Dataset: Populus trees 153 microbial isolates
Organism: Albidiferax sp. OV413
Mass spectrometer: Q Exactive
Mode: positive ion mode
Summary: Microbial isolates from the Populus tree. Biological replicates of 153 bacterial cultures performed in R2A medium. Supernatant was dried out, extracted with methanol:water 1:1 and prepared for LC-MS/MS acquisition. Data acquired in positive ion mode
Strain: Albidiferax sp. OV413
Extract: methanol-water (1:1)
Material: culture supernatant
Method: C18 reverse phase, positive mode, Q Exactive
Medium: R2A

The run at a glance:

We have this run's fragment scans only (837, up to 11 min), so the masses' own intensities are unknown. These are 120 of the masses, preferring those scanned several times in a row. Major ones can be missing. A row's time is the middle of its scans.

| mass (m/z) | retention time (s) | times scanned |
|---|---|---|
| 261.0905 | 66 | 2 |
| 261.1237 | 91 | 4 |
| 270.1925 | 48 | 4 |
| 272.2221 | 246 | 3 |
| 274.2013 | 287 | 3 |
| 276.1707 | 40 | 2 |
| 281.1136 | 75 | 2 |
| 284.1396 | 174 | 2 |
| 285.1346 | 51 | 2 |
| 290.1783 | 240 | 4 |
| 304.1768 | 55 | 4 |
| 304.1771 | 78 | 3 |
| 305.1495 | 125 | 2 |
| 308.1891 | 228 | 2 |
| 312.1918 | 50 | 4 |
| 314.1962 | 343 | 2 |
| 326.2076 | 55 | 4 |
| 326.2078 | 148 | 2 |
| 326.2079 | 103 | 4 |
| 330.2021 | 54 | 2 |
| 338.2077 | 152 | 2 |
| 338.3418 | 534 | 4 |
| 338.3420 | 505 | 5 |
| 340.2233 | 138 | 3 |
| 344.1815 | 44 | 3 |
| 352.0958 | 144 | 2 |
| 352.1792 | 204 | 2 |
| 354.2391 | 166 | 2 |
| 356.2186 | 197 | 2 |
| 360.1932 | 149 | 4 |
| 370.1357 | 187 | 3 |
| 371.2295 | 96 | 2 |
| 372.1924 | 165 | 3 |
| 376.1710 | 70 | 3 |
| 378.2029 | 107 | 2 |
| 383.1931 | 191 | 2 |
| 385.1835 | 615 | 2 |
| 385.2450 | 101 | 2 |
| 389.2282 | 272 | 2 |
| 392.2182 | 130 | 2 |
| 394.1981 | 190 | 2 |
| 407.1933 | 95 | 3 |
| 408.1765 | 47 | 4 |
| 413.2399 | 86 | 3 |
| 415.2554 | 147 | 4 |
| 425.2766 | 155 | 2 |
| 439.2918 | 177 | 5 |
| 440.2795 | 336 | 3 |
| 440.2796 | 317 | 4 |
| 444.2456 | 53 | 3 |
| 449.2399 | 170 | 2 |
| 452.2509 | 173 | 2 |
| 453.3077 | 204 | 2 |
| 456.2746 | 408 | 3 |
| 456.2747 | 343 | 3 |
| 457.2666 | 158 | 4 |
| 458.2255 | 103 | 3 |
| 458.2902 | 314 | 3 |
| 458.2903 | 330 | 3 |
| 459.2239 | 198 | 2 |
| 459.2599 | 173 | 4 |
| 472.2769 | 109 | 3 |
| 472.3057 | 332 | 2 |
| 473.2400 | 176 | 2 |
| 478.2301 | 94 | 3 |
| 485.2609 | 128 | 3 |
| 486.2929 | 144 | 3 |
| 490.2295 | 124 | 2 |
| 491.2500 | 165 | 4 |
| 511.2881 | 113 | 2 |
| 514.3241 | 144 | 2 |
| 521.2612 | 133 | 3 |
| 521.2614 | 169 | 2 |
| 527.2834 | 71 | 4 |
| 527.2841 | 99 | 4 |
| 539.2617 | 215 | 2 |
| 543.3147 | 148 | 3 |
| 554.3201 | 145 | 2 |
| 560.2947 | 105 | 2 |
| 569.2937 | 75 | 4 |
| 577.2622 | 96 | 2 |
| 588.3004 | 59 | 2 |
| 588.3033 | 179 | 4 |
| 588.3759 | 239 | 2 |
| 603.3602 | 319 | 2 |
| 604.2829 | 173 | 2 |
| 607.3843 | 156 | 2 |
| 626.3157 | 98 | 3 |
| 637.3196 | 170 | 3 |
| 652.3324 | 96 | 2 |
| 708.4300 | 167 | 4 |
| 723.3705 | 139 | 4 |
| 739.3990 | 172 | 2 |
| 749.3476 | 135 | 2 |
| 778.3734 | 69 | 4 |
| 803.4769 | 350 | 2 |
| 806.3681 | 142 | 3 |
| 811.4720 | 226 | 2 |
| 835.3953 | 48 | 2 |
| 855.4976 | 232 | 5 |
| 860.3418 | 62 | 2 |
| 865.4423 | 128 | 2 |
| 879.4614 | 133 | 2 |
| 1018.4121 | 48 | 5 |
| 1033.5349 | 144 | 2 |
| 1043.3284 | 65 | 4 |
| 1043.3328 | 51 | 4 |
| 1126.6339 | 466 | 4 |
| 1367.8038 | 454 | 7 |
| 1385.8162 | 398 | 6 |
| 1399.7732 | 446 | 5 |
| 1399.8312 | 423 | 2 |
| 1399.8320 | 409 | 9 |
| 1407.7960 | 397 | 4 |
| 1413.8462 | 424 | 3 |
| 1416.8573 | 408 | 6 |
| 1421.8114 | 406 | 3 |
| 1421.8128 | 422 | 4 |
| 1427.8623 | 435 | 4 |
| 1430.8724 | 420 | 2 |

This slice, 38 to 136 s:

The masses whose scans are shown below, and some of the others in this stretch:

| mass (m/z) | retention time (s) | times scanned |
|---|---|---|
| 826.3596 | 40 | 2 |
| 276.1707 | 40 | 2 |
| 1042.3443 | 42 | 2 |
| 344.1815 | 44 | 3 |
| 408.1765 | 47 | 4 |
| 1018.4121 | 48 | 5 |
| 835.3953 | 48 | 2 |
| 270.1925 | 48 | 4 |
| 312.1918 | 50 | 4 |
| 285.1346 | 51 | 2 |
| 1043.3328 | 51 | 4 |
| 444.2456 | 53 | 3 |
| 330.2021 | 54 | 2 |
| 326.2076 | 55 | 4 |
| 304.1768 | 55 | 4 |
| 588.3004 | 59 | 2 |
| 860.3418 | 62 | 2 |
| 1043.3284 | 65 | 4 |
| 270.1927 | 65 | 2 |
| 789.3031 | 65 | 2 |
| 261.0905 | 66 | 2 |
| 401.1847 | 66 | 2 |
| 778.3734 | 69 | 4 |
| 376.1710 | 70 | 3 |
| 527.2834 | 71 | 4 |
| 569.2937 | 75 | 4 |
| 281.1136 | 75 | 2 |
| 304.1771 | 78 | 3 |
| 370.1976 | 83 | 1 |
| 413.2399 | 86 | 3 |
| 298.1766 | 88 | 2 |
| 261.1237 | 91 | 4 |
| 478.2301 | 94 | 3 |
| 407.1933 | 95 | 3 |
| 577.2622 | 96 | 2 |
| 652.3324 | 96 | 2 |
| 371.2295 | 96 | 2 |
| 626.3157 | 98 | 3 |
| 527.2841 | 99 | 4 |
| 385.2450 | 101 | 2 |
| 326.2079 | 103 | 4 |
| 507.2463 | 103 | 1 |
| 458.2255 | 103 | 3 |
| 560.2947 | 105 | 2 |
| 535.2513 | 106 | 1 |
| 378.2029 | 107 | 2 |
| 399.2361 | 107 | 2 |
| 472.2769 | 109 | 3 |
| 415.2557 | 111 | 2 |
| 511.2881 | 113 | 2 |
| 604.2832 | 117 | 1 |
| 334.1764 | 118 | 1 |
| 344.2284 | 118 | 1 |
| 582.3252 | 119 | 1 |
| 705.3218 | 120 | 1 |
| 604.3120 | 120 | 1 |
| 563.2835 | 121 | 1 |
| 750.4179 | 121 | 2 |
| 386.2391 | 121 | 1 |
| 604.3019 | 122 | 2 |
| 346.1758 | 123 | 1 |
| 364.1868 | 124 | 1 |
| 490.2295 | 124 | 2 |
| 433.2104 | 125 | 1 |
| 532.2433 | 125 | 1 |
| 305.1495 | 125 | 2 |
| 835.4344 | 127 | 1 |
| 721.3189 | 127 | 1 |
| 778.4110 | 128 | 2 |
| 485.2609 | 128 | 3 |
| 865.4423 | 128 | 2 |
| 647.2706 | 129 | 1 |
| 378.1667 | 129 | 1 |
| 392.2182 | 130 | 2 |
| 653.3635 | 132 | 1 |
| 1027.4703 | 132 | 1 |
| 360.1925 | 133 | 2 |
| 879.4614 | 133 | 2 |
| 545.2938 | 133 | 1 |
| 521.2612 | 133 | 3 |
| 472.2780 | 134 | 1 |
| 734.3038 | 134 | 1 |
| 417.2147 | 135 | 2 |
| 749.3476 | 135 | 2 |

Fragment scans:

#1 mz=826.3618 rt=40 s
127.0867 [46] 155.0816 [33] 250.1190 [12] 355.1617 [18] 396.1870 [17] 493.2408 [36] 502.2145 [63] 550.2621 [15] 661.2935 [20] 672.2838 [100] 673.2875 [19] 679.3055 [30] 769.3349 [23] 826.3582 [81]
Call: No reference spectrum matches. No formula scored well. By mass alone: 155.0816 C7H11N2O2+, 127.0867 C6H11N2O+.

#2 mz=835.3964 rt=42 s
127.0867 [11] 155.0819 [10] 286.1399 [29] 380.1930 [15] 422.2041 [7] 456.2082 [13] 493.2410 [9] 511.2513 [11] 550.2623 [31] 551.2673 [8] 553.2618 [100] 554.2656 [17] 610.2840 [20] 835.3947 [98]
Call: Tentative composition C36H55N10O13+. Confidence 0.75.
Peak formulas, by exact mass: m/z 127.0867 C6H11N2O+; m/z 155.0819 C7H11N2O2+; m/z 286.1399 C12H20N3O5+; m/z 835.3947 C36H55N10O13+ (precursor)

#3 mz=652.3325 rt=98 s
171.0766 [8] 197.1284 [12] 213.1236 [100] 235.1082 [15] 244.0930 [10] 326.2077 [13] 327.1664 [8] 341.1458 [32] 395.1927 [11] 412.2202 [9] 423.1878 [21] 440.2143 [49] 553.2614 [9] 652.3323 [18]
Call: C29H46N7O10+; most likely C29H45N7O10 as [M+H]+. No structure assigned. Confidence 0.90.
Peak formulas, by exact mass: m/z 171.0766 C7H11N2O3+; m/z 197.1284 C10H17N2O2+; m/z 213.1236 C10H17N2O3+; m/z 235.1082 C12H15N2O3+; m/z 244.0930 C9H14N3O5+; m/z 326.2077 C16H28N3O4+; m/z 412.2202 C18H30N5O6+; m/z 423.1878 C19H27N4O7+; m/z 440.2143 C19H30N5O7+; m/z 553.2614 C24H37N6O9+ (C5H9NO lost); m/z 652.3323 C29H46N7O10+ (precursor)

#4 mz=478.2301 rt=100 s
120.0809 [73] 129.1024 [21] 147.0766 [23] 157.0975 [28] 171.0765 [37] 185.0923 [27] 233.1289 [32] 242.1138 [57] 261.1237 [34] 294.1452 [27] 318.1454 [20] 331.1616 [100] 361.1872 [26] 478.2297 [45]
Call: C22H32N5O7+; most likely C22H31N5O7 as [M+H]+. No structure assigned. Confidence 1.00.
Peak formulas, by exact mass: m/z 120.0809 C8H10N+; m/z 129.1024 C6H13N2O+; m/z 147.0766 C5H11N2O3+; m/z 157.0975 C7H13N2O2+; m/z 171.0765 C7H11N2O3+; m/z 185.0923 C8H13N2O3+; m/z 233.1289 C13H17N2O2+; m/z 242.1138 C10H16N3O4+; m/z 261.1237 C14H17N2O3+; m/z 294.1452 C14H20N3O4+ (C8H12N2O3 lost); m/z 318.1454 C16H20N3O4+ (C6H12N2O3 lost); m/z 331.1616 C13H23N4O6+ (C9H9NO lost); m/z 361.1872 C18H25N4O4+ (C4H7NO3 lost); m/z 478.2297 C22H32N5O7+ (precursor)

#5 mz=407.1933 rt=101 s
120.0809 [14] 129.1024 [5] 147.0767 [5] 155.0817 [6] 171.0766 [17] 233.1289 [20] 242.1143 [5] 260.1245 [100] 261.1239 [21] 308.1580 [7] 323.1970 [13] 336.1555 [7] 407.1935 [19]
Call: C19H27N4O6+; most likely C19H26N4O6 as [M+H]+. No structure assigned. Confidence 0.98.
Peak formulas, by exact mass: m/z 120.0809 C8H10N+; m/z 129.1024 C6H13N2O+; m/z 147.0767 C5H11N2O3+; m/z 155.0817 C7H11N2O2+; m/z 171.0766 C7H11N2O3+; m/z 233.1289 C13H17N2O2+ (C6H10N2O4 lost); m/z 242.1143 C10H16N3O4+ (C9H11NO2 lost); m/z 260.1245 C10H18N3O5+ (C9H9NO lost); m/z 261.1239 C14H17N2O3+ (C5H10N2O3 lost); m/z 323.1970 C17H27N2O4+ (C2N2O2 lost); m/z 336.1555 C16H22N3O5+ (C3H5NO lost); m/z 407.1935 C19H27N4O6+ (precursor)

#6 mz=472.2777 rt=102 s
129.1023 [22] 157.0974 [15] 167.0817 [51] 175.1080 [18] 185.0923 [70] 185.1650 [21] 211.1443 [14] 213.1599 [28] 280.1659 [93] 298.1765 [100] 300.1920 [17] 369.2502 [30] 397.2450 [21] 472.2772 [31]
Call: C21H38N5O7+; most likely C21H37N5O7 as [M+H]+. No structure assigned. Confidence 0.96.
Peak formulas, by exact mass: m/z 129.1023 C6H13N2O+; m/z 157.0974 C7H13N2O2+; m/z 167.0817 C8H11N2O2+; m/z 175.1080 C7H15N2O3+; m/z 185.0923 C8H13N2O3+; m/z 185.1650 C10H21N2O+; m/z 211.1443 C11H19N2O2+; m/z 213.1599 C11H21N2O2+; m/z 280.1659 C14H22N3O3+ (C7H16N2O4 lost); m/z 298.1765 C14H24N3O4+ (C7H14N2O3 lost); m/z 300.1920 C14H26N3O4+ (C7H12N2O3 lost); m/z 369.2502 C18H33N4O4+ (C3H5NO3 lost); m/z 397.2450 C19H33N4O5+ (C2H5NO2 lost); m/z 472.2772 C21H38N5O7+ (precursor)

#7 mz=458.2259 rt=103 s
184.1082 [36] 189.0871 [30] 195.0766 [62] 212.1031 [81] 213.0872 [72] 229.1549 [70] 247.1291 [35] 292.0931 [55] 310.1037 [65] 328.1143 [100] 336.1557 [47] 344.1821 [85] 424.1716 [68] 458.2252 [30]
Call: C19H32N5O8+; most likely C19H31N5O8 as [M+H]+. No structure assigned. Confidence 0.98.
Peak formulas, by exact mass: m/z 184.1082 C8H14N3O2+; m/z 189.0871 C7H13N2O4+; m/z 195.0766 C9H11N2O3+; m/z 212.1031 C9H14N3O3+; m/z 213.0872 C9H13N2O4+; m/z 229.1549 C11H21N2O3+; m/z 247.1291 C10H19N2O5+; m/z 310.1037 C13H16N3O6+ (C6H16N2O2 lost); m/z 328.1143 C13H18N3O7+ (C6H14N2O lost); m/z 336.1557 C16H22N3O5+ (C3H10N2O3 lost); m/z 344.1821 C15H26N3O6+ (C4H6N2O2 lost); m/z 458.2252 C19H32N5O8+ (precursor)

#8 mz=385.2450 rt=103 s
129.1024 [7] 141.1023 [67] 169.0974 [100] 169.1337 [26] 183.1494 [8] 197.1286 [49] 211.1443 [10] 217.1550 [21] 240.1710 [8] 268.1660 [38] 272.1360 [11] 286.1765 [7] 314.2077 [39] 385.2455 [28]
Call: Composition C18H33N4O5+; not identified further. Confidence 1.00. Likely class: Polypeptides.
Peak formulas, by exact mass: m/z 129.1024 C6H13N2O+; m/z 141.1023 C7H13N2O+; m/z 169.0974 C8H13N2O2+; m/z 169.1337 C9H17N2O+; m/z 183.1494 C10H19N2O+; m/z 197.1286 C10H17N2O2+ (C8H16N2O3 lost); m/z 211.1443 C11H19N2O2+ (C7H14N2O3 lost); m/z 217.1550 C10H21N2O3+ (C8H12N2O2 lost); m/z 240.1710 C12H22N3O2+ (C6H11NO3 lost); m/z 268.1660 C13H22N3O3+ (C5H11NO2 lost); m/z 272.1360 C12H20N2O5+•; m/z 286.1765 C13H24N3O4+ (C5H9NO lost); m/z 314.2077 C15H28N3O4+ (C3H5NO lost); m/z 385.2455 C18H33N4O5+ (precursor)

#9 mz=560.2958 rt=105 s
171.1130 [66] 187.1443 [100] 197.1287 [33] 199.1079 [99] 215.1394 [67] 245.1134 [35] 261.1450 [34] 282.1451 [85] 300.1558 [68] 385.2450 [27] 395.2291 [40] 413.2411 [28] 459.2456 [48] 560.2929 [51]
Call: C24H42N5O10+; most likely C24H41N5O10 as [M+H]+. No structure assigned. Confidence 0.98. Likely class: Polypeptides.
Peak formulas, by exact mass: m/z 171.1130 C8H15N2O2+; m/z 187.1443 C9H19N2O2+; m/z 197.1287 C10H17N2O2+; m/z 199.1079 C9H15N2O3+; m/z 215.1394 C10H19N2O3+; m/z 245.1134 C10H17N2O5+; m/z 261.1450 C11H21N2O5+; m/z 282.1451 C13H20N3O4+; m/z 300.1558 C13H22N3O5+; m/z 459.2456 C20H35N4O8+ (C4H7NO2 lost); m/z 560.2929 C24H42N5O10+ (precursor)

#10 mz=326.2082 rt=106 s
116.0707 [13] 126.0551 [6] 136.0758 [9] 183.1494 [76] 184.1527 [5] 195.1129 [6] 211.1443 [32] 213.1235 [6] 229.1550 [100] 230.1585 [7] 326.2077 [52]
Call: Composition C16H28N3O4+; not identified further. Confidence 1.00. Likely class: Polypeptides. Possibly formed in the source.
Peak formulas, by exact mass: m/z 116.0707 C5H10NO2+; m/z 126.0551 C6H8NO2+; m/z 136.0758 C8H10NO+ (C8H18N2O3 lost); m/z 183.1494 C10H19N2O+ (C6H9NO3 lost); m/z 195.1129 C10H15N2O2+ (C6H13NO2 lost); m/z 211.1443 C11H19N2O2+ (C5H9NO2 lost); m/z 213.1235 C10H17N2O3+ (C6H11NO lost); m/z 229.1550 C11H21N2O3+ (C5H7NO lost); m/z 326.2077 C16H28N3O4+ (precursor)

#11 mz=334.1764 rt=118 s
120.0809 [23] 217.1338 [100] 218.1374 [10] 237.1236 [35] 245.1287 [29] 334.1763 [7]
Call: [M+H]+ of C17H23N3O4; a weak lead is Pro-Phe-Ala, CC(NC(=O)C(Cc1ccccc1)NC(=O)C1CCCN1)C(=O)O or something close to it. Confidence 0.52. Likely class: Polypeptides.
Peak formulas, by exact mass: m/z 120.0809 C8H10N+; m/z 217.1338 C13H17N2O+ (C4H7NO3 lost); m/z 237.1236 C12H17N2O3+ (C5H7NO lost); m/z 245.1287 C14H17N2O2+ (C3H7NO2 lost); m/z 334.1763 C17H24N3O4+ (precursor)
Structure candidates for C17H23N3O4 [M+H]+, most likely first: Pro-Phe-Ala, CC(NC(=O)C(Cc1ccccc1)NC(=O)C1CCCN1)C(=O)O 39%; something else 61%

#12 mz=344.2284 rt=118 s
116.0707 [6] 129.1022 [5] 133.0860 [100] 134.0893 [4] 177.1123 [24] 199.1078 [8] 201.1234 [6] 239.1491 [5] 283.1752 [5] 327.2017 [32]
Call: Likely heptaethylene glycol, OCCOCCOCCOCCOCCOCCOCCO (C14H30O8, [M+NH4]+). Confidence 0.79. Likely class: Organooxygen compounds.
Peak formulas, by exact mass: m/z 133.0860 C6H13O3+ (piece *CCOCCOCCO); m/z 177.1123 C8H17O4+ (piece *CCOCCOCCOCCO); m/z 239.1491 C10H23O6+ (piece *OCCOCCOCCOCCOCCO); m/z 283.1752 C12H27O7+ (piece *OCCOCCOCCOCCOCCOCCO); m/z 327.2017 C14H31O8+ (NH3 lost)
Structure candidates for C14H30O8 [M+NH4]+, most likely first: heptaethylene glycol, OCCOCCOCCOCCOCCOCCOCCO 79%; something else 21%

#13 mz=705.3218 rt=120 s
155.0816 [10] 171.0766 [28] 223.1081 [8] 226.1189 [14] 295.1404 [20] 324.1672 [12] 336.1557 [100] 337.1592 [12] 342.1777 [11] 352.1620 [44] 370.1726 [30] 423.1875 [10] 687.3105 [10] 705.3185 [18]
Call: C31H45N8O11+; most likely C31H44N8O11 as [M+H]+. No structure assigned. Confidence 0.72.
Peak formulas, by exact mass: m/z 155.0816 C7H11N2O2+; m/z 171.0766 C7H11N2O3+; m/z 223.1081 C11H15N2O3+; m/z 226.1189 C10H16N3O3+; m/z 295.1404 C13H19N4O4+; m/z 324.1672 C14H22N5O4+; m/z 342.1777 C14H24N5O5+; m/z 352.1620 C15H22N5O5+; m/z 687.3105 C31H43N8O10+ (H2O lost); m/z 705.3185 C31H45N8O11+ (precursor)

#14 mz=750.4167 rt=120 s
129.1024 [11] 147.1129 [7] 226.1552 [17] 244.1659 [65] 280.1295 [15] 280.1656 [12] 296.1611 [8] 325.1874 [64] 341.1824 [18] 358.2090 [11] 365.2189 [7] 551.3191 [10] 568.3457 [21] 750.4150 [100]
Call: Tentative composition C34H56N9O10+. Confidence 0.75.
Peak formulas, by exact mass: m/z 129.1024 C6H13N2O+; m/z 147.1129 C6H15N2O2+; m/z 226.1552 C11H20N3O2+; m/z 244.1659 C11H22N3O3+; m/z 280.1295 C13H18N3O4+; m/z 280.1656 C14H22N3O3+; m/z 551.3191 C26H43N6O7+ (C8H13N3O3 lost); m/z 568.3457 C26H46N7O7+ (C8H10N2O3 lost); m/z 750.4150 C34H56N9O10+ (precursor)

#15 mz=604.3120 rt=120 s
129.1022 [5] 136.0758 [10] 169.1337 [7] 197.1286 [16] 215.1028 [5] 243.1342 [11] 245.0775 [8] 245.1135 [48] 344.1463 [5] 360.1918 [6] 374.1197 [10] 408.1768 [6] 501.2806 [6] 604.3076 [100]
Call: Tentative composition C28H42N7O8+. Another ion of the same compound would help confirm this. Confidence 0.59.
Peak formulas, by exact mass: m/z 129.1022 C6H13N2O+; m/z 136.0758 C8H10NO+; m/z 169.1337 C9H17N2O+; m/z 197.1286 C10H17N2O2+; m/z 215.1028 C9H15N2O4+; m/z 243.1342 C11H19N2O4+; m/z 245.1135 C10H17N2O5+; m/z 360.1918 C19H26N3O4+; m/z 374.1197 C15H16N7O5+; m/z 408.1768 C19H26N3O7+ (C9H16N4O lost); m/z 604.3076 C28H42N7O8+ (precursor)

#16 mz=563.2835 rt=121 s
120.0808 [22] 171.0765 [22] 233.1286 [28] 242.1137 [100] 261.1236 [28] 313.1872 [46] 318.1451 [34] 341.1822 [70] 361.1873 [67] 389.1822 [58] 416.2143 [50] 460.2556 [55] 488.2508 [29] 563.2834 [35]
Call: C26H39N6O8+; most likely C26H38N6O8 as [M+H]+. No structure assigned. Confidence 0.88. Likely class: Carboxylic acids and derivatives.
Peak formulas, by exact mass: m/z 120.0808 C8H10N+; m/z 171.0765 C7H11N2O3+; m/z 233.1286 C13H17N2O2+; m/z 242.1137 C10H16N3O4+; m/z 261.1236 C14H17N2O3+; m/z 318.1451 C16H20N3O4+; m/z 341.1822 C15H25N4O5+; m/z 389.1822 C19H25N4O5+ (C7H14N2O3 lost); m/z 416.2143 C17H30N5O7+ (C9H9NO lost); m/z 460.2556 C23H34N5O5+ (C3H5NO3 lost); m/z 488.2508 C24H34N5O6+ (C2H5NO2 lost); m/z 563.2834 C26H39N6O8+ (precursor)
Structure candidates for C26H38N6O8 [M+H]+, most likely first: CC(NC(=O)CNC(=O)C1CC(O)CN1C(=O)C(N)Cc1ccccc1)C(=O)NC(C(=O)NCC(=O)O)C(C)C (in silico) 18%; something else 82%

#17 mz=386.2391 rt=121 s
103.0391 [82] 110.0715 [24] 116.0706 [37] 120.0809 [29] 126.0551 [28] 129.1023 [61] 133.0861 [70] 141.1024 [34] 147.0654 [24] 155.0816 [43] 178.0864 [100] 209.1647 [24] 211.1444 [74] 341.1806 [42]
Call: Tentative composition C16H36NO9+. A better scan would help confirm this. Confidence 0.74.
Peak formulas, by exact mass: m/z 103.0391 C4H7O3+; m/z 133.0861 C6H13O3+; m/z 147.0654 C6H11O4+; m/z 178.0864 C10H12NO2+; m/z 341.1806 C14H29O9+ (C2H7N lost)

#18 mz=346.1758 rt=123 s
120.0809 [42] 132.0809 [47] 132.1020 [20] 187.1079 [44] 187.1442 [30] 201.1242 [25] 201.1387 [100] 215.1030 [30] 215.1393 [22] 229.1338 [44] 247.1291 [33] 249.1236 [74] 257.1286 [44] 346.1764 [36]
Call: Tentative composition C18H24N3O4+. Another ion of the same compound would help confirm this. Confidence 0.66.
Peak formulas, by exact mass: m/z 120.0809 C8H10N+; m/z 132.0809 C9H10N+; m/z 132.1020 C6H14NO2+; m/z 187.1079 C8H15N2O3+ (C10H9NO lost); m/z 187.1442 C9H19N2O2+ (C9H5NO2 lost); m/z 201.1242 C9H17N2O3+ (C9H7NO lost); m/z 201.1387 C13H17N2+ (C5H7NO4 lost); m/z 215.1030 C9H15N2O4+ (C9H9N lost); m/z 215.1393 C10H19N2O3+ (C8H5NO lost); m/z 229.1338 C14H17N2O+ (C4H7NO3 lost); m/z 249.1236 C13H17N2O3+ (C5H7NO lost); m/z 257.1286 C15H17N2O2+ (C3H7NO2 lost); m/z 346.1764 C18H24N3O4+ (precursor)

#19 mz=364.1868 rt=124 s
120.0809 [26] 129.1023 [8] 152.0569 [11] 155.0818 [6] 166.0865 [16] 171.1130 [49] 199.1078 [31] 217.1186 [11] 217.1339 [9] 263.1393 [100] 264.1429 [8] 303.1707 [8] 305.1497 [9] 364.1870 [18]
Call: [M+H]+ of C18H25N3O5; probably Thr-Pro-Phe, CC(O)C(N)C(=O)N1CCCC1C(=O)NC(Cc1ccccc1)C(=O)O or a near isomer. Confidence 0.73. Likely class: Polypeptides.
Peak formulas, by exact mass: m/z 120.0809 C8H10N+; m/z 129.1023 C6H13N2O+; m/z 155.0818 C7H11N2O2+; m/z 166.0865 C9H12NO2+ (C9H14N2O3 lost); m/z 171.1130 C8H15N2O2+ (C10H11NO3 lost); m/z 199.1078 C9H15N2O3+ (C9H11NO2 lost); m/z 217.1186 C9H17N2O4+ (C9H9NO lost); m/z 217.1339 C13H17N2O+ (C5H9NO4 lost); m/z 263.1393 C14H19N2O3+ (C4H7NO2 lost); m/z 303.1707 C17H23N2O3+ (CH3NO2 lost); m/z 305.1497 C16H21N2O4+ (C2H5NO lost); m/z 364.1870 C18H26N3O5+ (precursor)

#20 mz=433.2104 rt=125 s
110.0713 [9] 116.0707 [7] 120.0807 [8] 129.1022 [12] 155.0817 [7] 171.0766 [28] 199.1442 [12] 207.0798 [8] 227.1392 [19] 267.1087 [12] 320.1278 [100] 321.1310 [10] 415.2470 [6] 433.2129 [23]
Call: C18H33N4O6S+; most likely C18H32N4O6S as [M+H]+. No structure assigned. Confidence 0.81.
Peak formulas, by exact mass: m/z 110.0713 C5H8N3+; m/z 116.0707 C5H10NO2+; m/z 120.0807 C8H10N+; m/z 129.1022 C6H13N2O+; m/z 155.0817 C7H11N2O2+; m/z 171.0766 C7H11N2O3+; m/z 199.1442 C10H19N2O2+; m/z 227.1392 C11H19N2O3+; m/z 267.1087 C11H15N4O4+; m/z 320.1278 C12H22N3O5S+ (C6H11NO lost); m/z 433.2129 C18H33N4O6S+ (precursor)

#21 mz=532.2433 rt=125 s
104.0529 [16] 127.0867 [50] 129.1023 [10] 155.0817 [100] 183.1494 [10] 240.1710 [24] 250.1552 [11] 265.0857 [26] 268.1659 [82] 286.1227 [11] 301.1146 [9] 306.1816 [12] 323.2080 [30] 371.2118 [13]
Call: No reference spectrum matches. Formula candidates: C22H38N5O8S+, score 0.16. By mass alone: 155.0817 C7H11N2O2+, 129.1023 C6H13N2O+, 127.0867 C6H11N2O+.

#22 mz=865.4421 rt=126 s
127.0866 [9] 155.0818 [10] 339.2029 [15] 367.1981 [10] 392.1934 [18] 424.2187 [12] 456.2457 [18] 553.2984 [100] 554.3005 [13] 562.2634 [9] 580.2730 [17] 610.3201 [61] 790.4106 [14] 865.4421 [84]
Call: Tentative composition C38H61N10O13+. Confidence 0.64.
Peak formulas, by exact mass: m/z 127.0866 C6H11N2O+; m/z 155.0818 C7H11N2O2+; m/z 790.4106 C36H56N9O11+ (C2H5NO2 lost); m/z 865.4421 C38H61N10O13+ (precursor)

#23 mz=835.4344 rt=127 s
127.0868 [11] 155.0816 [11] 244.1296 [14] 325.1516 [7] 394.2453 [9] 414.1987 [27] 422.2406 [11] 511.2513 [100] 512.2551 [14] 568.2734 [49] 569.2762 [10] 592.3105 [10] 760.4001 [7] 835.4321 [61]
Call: Tentative composition C37H59N10O12+. Confidence 0.75.
Peak formulas, by exact mass: m/z 127.0868 C6H11N2O+; m/z 155.0816 C7H11N2O2+; m/z 244.1296 C10H18N3O4+; m/z 568.2734 C24H38N7O9+; m/z 760.4001 C35H54N9O10+ (C2H5NO2 lost); m/z 835.4321 C37H59N10O12+ (precursor)

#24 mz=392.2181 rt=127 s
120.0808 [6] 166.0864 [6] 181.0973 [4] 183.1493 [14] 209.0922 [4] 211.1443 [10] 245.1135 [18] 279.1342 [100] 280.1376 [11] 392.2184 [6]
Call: [M+H]+ of C20H29N3O5; a weak lead is Ile-Pro-Tyr, CCC(C)C(N)C(=O)N1CCCC1C(=O)NC(Cc1ccc(O)cc1)C(=O)O or something close to it. Confidence 0.52. Likely class: Carboxylic acids and derivatives.
Peak formulas, by exact mass: m/z 120.0808 C8H10N+; m/z 166.0864 C9H12NO2+; m/z 181.0973 C9H13N2O2+; m/z 183.1493 C10H19N2O+; m/z 209.0922 C10H13N2O3+ (C10H17NO2 lost); m/z 211.1443 C11H19N2O2+ (C9H11NO3 lost); m/z 245.1135 C10H17N2O5+ (C10H13N lost); m/z 279.1342 C14H19N2O4+ (C6H11NO lost); m/z 392.2184 C20H30N3O5+ (precursor)
Structure candidates for C20H29N3O5 [M+H]+, most likely first: Ile-Pro-Tyr, CCC(C)C(N)C(=O)N1CCCC1C(=O)NC(Cc1ccc(O)cc1)C(=O)O 16%; Leu-Pro-Tyr, CC(C)CC(N)C(=O)N1CCCC1C(=O)NC(Cc1ccc(O)cc1)C(=O)O 11%; something else 73%

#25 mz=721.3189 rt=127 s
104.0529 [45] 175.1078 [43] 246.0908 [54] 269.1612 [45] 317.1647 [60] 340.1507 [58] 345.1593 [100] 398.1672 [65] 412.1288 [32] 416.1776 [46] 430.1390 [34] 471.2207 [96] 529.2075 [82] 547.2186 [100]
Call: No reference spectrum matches. No formula scored well.

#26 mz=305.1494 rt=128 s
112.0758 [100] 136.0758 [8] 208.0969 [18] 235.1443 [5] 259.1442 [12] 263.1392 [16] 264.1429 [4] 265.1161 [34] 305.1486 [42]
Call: C16H21N2O4+; most likely C16H20N2O4 as [M+H]+. No structure assigned. Confidence 0.76.
Peak formulas, by exact mass: m/z 112.0758 C6H10NO+ (C10H11NO3 lost); m/z 136.0758 C8H10NO+ (C8H11NO3 lost); m/z 208.0969 C11H14NO3+ (C5H7NO lost); m/z 235.1443 C13H19N2O2+ (C3H2O2 lost); m/z 259.1442 C15H19N2O2+ (CH2O2 lost); m/z 263.1392 C14H19N2O3+ (C2H2O lost); m/z 305.1486 C16H21N2O4+ (precursor)
Structure candidates for C16H20N2O4 [M+H]+, most likely first: CC(=O)N1CCCC1C(=O)NC(Cc1ccccc1)C(=O)O 22%; something else 78%

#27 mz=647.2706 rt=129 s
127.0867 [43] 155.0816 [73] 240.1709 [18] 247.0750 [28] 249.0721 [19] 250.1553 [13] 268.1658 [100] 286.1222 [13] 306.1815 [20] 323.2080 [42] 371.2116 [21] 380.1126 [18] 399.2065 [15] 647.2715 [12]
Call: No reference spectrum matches. Formula candidates: C26H43N6O11S+, score 0.19. By mass alone: 155.0816 C7H11N2O2+, 127.0867 C6H11N2O+.

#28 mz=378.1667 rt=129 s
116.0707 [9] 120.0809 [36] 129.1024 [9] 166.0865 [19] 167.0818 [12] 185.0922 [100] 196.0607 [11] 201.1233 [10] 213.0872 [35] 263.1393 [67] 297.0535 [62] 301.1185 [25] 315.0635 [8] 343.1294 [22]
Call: [M+H]+ of C18H23N3O6; a weak lead is Asp-Pro-Phe, NC(CC(=O)O)C(=O)N1CCCC1C(=O)NC(Cc1ccccc1)C(=O)O or something close to it. Confidence 0.51. Likely class: Polypeptides.
Peak formulas, by exact mass: m/z 116.0707 C5H10NO2+; m/z 120.0809 C8H10N+; m/z 129.1024 C6H13N2O+; m/z 166.0865 C9H12NO2+; m/z 167.0818 C8H11N2O2+; m/z 185.0922 C8H13N2O3+ (C10H11NO3 lost); m/z 196.0607 C9H10NO4+ (C9H14N2O2 lost); m/z 201.1233 C9H17N2O3+ (C9H7NO3 lost); m/z 213.0872 C9H13N2O4+ (C9H11NO2 lost); m/z 263.1393 C14H19N2O3+ (C4H5NO3 lost); m/z 301.1185 C16H17N2O4+ (C2H7NO2 lost); m/z 343.1294 C18H19N2O5+ (H2O + NH3 lost)

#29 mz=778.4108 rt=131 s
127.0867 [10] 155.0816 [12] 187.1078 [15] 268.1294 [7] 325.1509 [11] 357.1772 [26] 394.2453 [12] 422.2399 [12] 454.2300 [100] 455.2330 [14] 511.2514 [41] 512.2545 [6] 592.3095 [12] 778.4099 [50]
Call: C35H56N9O11+; most likely C35H55N9O11 as [M+H]+. No structure assigned. Confidence 0.70.
Peak formulas, by exact mass: m/z 127.0867 C6H11N2O+; m/z 155.0816 C7H11N2O2+; m/z 187.1078 C8H15N2O3+; m/z 268.1294 C12H18N3O4+; m/z 511.2514 C22H35N6O8+; m/z 592.3095 C27H42N7O8+ (C8H14N2O3 lost); m/z 778.4099 C35H56N9O11+ (precursor)
Structure candidates for C35H55N9O11 [M+H]+, most likely first: CC(C)CC(NC(=O)C1CCCN1C(=O)CN)C(=O)NCC(=O)N1CCCC1C(=O)N1CC(O)CC1C(=O)NCC(=O)N1CCCC1C(=O)NC(C)C(=O)O (in silico) 11%; something else 89%

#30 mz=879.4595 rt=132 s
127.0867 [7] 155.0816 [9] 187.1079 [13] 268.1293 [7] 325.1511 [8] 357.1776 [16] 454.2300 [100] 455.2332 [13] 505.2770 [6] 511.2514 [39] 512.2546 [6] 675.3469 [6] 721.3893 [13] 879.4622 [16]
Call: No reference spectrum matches. No formula scored well. By mass alone: 155.0816 C7H11N2O2+, 127.0867 C6H11N2O+.

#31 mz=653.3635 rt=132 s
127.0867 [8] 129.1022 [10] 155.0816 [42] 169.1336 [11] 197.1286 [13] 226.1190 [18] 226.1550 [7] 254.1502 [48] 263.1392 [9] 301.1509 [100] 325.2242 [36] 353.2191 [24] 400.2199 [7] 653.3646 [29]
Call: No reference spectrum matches. No formula scored well. By mass alone: 169.1336 C9H17N2O+, 155.0816 C7H11N2O2+, 129.1022 C6H13N2O+, 127.0867 C6H11N2O+.

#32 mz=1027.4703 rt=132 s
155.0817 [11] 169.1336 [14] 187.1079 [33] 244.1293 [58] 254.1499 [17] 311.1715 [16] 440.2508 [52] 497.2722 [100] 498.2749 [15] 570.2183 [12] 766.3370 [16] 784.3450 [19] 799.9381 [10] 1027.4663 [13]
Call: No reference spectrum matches. No formula scored well. By mass alone: 169.1336 C9H17N2O+, 155.0817 C7H11N2O2+.

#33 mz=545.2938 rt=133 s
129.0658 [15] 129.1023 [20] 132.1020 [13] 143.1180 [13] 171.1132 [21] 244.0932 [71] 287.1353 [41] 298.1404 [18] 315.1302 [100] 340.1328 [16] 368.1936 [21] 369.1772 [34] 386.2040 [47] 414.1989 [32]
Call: Tentative composition C23H41N6O9+. Another ion of the same compound would help confirm this. Confidence 0.59.
Peak formulas, by exact mass: m/z 129.0658 C5H9N2O2+; m/z 129.1023 C6H13N2O+; m/z 132.1020 C6H14NO2+; m/z 143.1180 C7H15N2O+; m/z 171.1132 C8H15N2O2+; m/z 244.0932 C9H14N3O5+; m/z 287.1353 C11H19N4O5+; m/z 298.1404 C13H20N3O5+; m/z 315.1302 C12H19N4O6+; m/z 368.1936 C16H26N5O5+ (C7H15NO4 lost); m/z 369.1772 C16H25N4O6+ (C7H16N2O3 lost); m/z 386.2040 C16H28N5O6+ (C7H13NO3 lost); m/z 414.1989 C17H28N5O7+ (C6H13NO2 lost)

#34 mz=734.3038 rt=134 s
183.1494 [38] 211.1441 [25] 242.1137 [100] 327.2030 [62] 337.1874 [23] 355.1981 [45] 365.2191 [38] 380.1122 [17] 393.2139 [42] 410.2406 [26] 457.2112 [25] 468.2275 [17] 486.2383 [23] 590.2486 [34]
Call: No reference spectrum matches. No formula scored well.

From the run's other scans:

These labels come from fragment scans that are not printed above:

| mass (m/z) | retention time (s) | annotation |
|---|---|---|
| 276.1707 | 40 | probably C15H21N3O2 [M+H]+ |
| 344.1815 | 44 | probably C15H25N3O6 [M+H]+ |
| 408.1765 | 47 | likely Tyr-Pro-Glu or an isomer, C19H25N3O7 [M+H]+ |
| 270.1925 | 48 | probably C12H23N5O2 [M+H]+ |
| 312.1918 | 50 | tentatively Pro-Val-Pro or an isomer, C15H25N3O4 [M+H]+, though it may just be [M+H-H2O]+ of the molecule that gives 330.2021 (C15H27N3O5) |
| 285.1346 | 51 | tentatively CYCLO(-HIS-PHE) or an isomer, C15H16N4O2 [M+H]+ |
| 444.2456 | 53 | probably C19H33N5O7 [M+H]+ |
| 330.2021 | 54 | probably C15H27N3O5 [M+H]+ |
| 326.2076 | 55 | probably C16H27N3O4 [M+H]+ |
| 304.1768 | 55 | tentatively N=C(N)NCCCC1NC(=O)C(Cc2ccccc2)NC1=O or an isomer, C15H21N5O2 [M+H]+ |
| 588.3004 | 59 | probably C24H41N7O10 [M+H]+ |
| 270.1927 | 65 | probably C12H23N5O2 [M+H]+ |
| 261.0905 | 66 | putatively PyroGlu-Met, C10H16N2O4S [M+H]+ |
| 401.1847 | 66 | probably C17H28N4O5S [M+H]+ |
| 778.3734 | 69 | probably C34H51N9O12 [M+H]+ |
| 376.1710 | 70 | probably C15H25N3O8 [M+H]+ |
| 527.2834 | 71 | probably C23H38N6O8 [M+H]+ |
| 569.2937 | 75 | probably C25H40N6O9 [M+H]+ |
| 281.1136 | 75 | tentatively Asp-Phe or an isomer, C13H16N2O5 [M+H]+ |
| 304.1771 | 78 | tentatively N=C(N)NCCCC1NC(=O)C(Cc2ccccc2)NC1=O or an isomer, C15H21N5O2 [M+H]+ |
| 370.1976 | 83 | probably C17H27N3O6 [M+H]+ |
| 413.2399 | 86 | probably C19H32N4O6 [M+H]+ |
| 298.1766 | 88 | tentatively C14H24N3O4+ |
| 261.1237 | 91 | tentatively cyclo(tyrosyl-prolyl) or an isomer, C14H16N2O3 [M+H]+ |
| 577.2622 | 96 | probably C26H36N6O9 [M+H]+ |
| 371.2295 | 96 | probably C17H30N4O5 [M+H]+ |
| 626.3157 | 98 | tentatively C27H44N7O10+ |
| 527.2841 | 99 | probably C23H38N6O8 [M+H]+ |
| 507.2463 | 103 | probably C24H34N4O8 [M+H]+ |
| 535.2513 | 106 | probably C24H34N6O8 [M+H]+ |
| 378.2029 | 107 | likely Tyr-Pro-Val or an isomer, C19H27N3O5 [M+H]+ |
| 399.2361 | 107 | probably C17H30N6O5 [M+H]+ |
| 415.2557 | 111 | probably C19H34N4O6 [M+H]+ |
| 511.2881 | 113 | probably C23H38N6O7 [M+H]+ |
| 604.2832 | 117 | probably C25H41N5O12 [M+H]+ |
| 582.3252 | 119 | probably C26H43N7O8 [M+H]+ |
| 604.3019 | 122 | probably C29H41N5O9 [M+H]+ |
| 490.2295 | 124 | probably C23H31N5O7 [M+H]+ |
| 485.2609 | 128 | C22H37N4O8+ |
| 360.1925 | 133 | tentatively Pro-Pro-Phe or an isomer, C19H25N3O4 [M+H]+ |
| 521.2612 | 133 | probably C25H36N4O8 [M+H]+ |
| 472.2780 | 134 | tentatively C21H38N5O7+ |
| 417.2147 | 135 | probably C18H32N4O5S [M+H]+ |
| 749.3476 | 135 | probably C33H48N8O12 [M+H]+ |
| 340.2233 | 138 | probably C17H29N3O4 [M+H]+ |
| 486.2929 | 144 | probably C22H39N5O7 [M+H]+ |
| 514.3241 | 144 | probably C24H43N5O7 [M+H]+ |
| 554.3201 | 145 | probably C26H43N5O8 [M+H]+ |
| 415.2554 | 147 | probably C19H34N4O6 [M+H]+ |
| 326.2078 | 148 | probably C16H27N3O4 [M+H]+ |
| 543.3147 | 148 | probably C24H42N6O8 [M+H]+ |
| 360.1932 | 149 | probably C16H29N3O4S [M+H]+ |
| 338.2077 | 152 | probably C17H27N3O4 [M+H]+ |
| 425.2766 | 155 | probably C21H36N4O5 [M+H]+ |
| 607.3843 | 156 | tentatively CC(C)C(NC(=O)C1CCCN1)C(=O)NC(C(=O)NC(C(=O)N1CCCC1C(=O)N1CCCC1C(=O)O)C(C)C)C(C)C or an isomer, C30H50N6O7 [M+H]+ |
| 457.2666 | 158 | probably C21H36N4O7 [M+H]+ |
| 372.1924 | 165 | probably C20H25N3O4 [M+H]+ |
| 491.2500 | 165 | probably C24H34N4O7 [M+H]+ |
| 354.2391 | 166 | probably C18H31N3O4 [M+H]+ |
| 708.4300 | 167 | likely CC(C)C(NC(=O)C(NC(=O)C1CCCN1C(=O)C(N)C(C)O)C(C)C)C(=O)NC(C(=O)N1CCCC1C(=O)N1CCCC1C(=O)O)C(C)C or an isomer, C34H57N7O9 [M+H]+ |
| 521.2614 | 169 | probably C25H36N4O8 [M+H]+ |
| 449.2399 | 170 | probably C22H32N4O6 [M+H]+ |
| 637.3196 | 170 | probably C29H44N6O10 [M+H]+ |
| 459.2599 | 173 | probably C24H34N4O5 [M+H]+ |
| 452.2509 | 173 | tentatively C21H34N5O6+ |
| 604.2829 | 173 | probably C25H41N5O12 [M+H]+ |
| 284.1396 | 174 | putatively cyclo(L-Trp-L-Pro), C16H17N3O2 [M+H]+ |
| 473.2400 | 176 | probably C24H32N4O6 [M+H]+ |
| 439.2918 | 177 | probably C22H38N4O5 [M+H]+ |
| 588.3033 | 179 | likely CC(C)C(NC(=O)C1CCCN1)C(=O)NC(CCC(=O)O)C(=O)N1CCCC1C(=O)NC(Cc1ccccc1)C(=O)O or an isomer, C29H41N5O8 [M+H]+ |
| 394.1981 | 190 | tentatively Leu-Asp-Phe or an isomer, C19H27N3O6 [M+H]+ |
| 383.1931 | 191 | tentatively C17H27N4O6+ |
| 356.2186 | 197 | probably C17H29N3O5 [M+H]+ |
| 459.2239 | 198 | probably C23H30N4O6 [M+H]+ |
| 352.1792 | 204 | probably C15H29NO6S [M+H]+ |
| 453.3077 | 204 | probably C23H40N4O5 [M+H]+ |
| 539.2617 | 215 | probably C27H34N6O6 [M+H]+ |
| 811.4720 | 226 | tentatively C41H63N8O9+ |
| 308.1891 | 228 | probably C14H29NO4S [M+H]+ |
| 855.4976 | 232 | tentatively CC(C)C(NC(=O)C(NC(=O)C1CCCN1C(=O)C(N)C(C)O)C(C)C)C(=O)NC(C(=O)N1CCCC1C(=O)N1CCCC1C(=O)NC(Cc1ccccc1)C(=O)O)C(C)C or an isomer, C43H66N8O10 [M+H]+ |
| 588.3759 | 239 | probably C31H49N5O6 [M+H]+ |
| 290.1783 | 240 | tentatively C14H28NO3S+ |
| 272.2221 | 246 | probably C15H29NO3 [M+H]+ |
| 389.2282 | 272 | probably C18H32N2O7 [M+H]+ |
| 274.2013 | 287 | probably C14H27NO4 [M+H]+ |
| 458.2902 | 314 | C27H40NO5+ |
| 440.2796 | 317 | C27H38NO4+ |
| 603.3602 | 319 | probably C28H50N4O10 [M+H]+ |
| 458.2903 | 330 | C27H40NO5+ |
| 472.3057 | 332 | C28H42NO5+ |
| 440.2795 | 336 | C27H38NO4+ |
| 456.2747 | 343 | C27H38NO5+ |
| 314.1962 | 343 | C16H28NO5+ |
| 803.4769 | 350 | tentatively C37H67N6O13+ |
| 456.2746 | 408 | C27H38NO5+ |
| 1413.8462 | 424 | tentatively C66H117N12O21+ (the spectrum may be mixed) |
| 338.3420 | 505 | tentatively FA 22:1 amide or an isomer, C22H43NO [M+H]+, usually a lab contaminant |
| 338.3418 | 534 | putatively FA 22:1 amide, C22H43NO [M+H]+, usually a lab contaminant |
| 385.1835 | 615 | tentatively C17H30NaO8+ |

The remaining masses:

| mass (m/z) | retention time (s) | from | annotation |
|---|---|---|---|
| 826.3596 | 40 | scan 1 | unlabelled |
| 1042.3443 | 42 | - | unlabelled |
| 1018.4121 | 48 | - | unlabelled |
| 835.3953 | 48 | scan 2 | tentatively C36H55N10O13+ |
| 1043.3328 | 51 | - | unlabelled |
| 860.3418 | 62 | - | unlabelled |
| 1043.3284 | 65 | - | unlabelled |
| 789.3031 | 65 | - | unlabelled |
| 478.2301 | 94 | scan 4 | probably C22H31N5O7 [M+H]+ |
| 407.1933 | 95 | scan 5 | probably C19H26N4O6 [M+H]+ |
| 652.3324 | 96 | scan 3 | probably C29H45N7O10 [M+H]+ |
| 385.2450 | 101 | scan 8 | C18H33N4O5+ |
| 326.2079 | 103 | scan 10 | C16H28N3O4+ |
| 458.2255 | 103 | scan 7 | probably C19H31N5O8 [M+H]+ |
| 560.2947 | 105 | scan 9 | probably C24H41N5O10 [M+H]+ |
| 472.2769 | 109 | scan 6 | probably C21H37N5O7 [M+H]+ |
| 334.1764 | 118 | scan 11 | tentatively Pro-Phe-Ala or an isomer, C17H23N3O4 [M+H]+ |
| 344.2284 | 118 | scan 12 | likely heptaethylene glycol, C14H30O8 [M+NH4]+, usually a lab contaminant |
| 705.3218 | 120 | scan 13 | probably C31H44N8O11 [M+H]+ |
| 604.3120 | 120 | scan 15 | tentatively C28H42N7O8+ |
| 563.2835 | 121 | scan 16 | probably C26H38N6O8 [M+H]+ |
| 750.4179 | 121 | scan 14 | tentatively C34H56N9O10+ |
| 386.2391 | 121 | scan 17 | tentatively C16H36NO9+ |
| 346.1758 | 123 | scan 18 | tentatively C18H24N3O4+ |
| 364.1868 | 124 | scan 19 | likely Thr-Pro-Phe or an isomer, C18H25N3O5 [M+H]+ |
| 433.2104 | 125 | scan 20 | probably C18H32N4O6S [M+H]+ |
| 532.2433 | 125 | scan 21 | unlabelled |
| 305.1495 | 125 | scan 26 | probably C16H20N2O4 [M+H]+ |
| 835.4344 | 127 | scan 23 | tentatively C37H59N10O12+ |
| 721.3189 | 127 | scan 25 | unlabelled |
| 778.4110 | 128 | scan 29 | probably C35H55N9O11 [M+H]+ |
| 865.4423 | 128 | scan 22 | tentatively C38H61N10O13+ |
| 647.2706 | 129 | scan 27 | unlabelled |
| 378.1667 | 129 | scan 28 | tentatively Asp-Pro-Phe or an isomer, C18H23N3O6 [M+H]+ |
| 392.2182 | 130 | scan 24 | tentatively Ile-Pro-Tyr or an isomer, C20H29N3O5 [M+H]+ |
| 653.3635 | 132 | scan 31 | unlabelled |
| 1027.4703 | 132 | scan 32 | unlabelled |
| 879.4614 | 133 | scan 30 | unlabelled |
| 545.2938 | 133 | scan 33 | tentatively C23H41N6O9+ |
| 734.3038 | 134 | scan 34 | unlabelled |
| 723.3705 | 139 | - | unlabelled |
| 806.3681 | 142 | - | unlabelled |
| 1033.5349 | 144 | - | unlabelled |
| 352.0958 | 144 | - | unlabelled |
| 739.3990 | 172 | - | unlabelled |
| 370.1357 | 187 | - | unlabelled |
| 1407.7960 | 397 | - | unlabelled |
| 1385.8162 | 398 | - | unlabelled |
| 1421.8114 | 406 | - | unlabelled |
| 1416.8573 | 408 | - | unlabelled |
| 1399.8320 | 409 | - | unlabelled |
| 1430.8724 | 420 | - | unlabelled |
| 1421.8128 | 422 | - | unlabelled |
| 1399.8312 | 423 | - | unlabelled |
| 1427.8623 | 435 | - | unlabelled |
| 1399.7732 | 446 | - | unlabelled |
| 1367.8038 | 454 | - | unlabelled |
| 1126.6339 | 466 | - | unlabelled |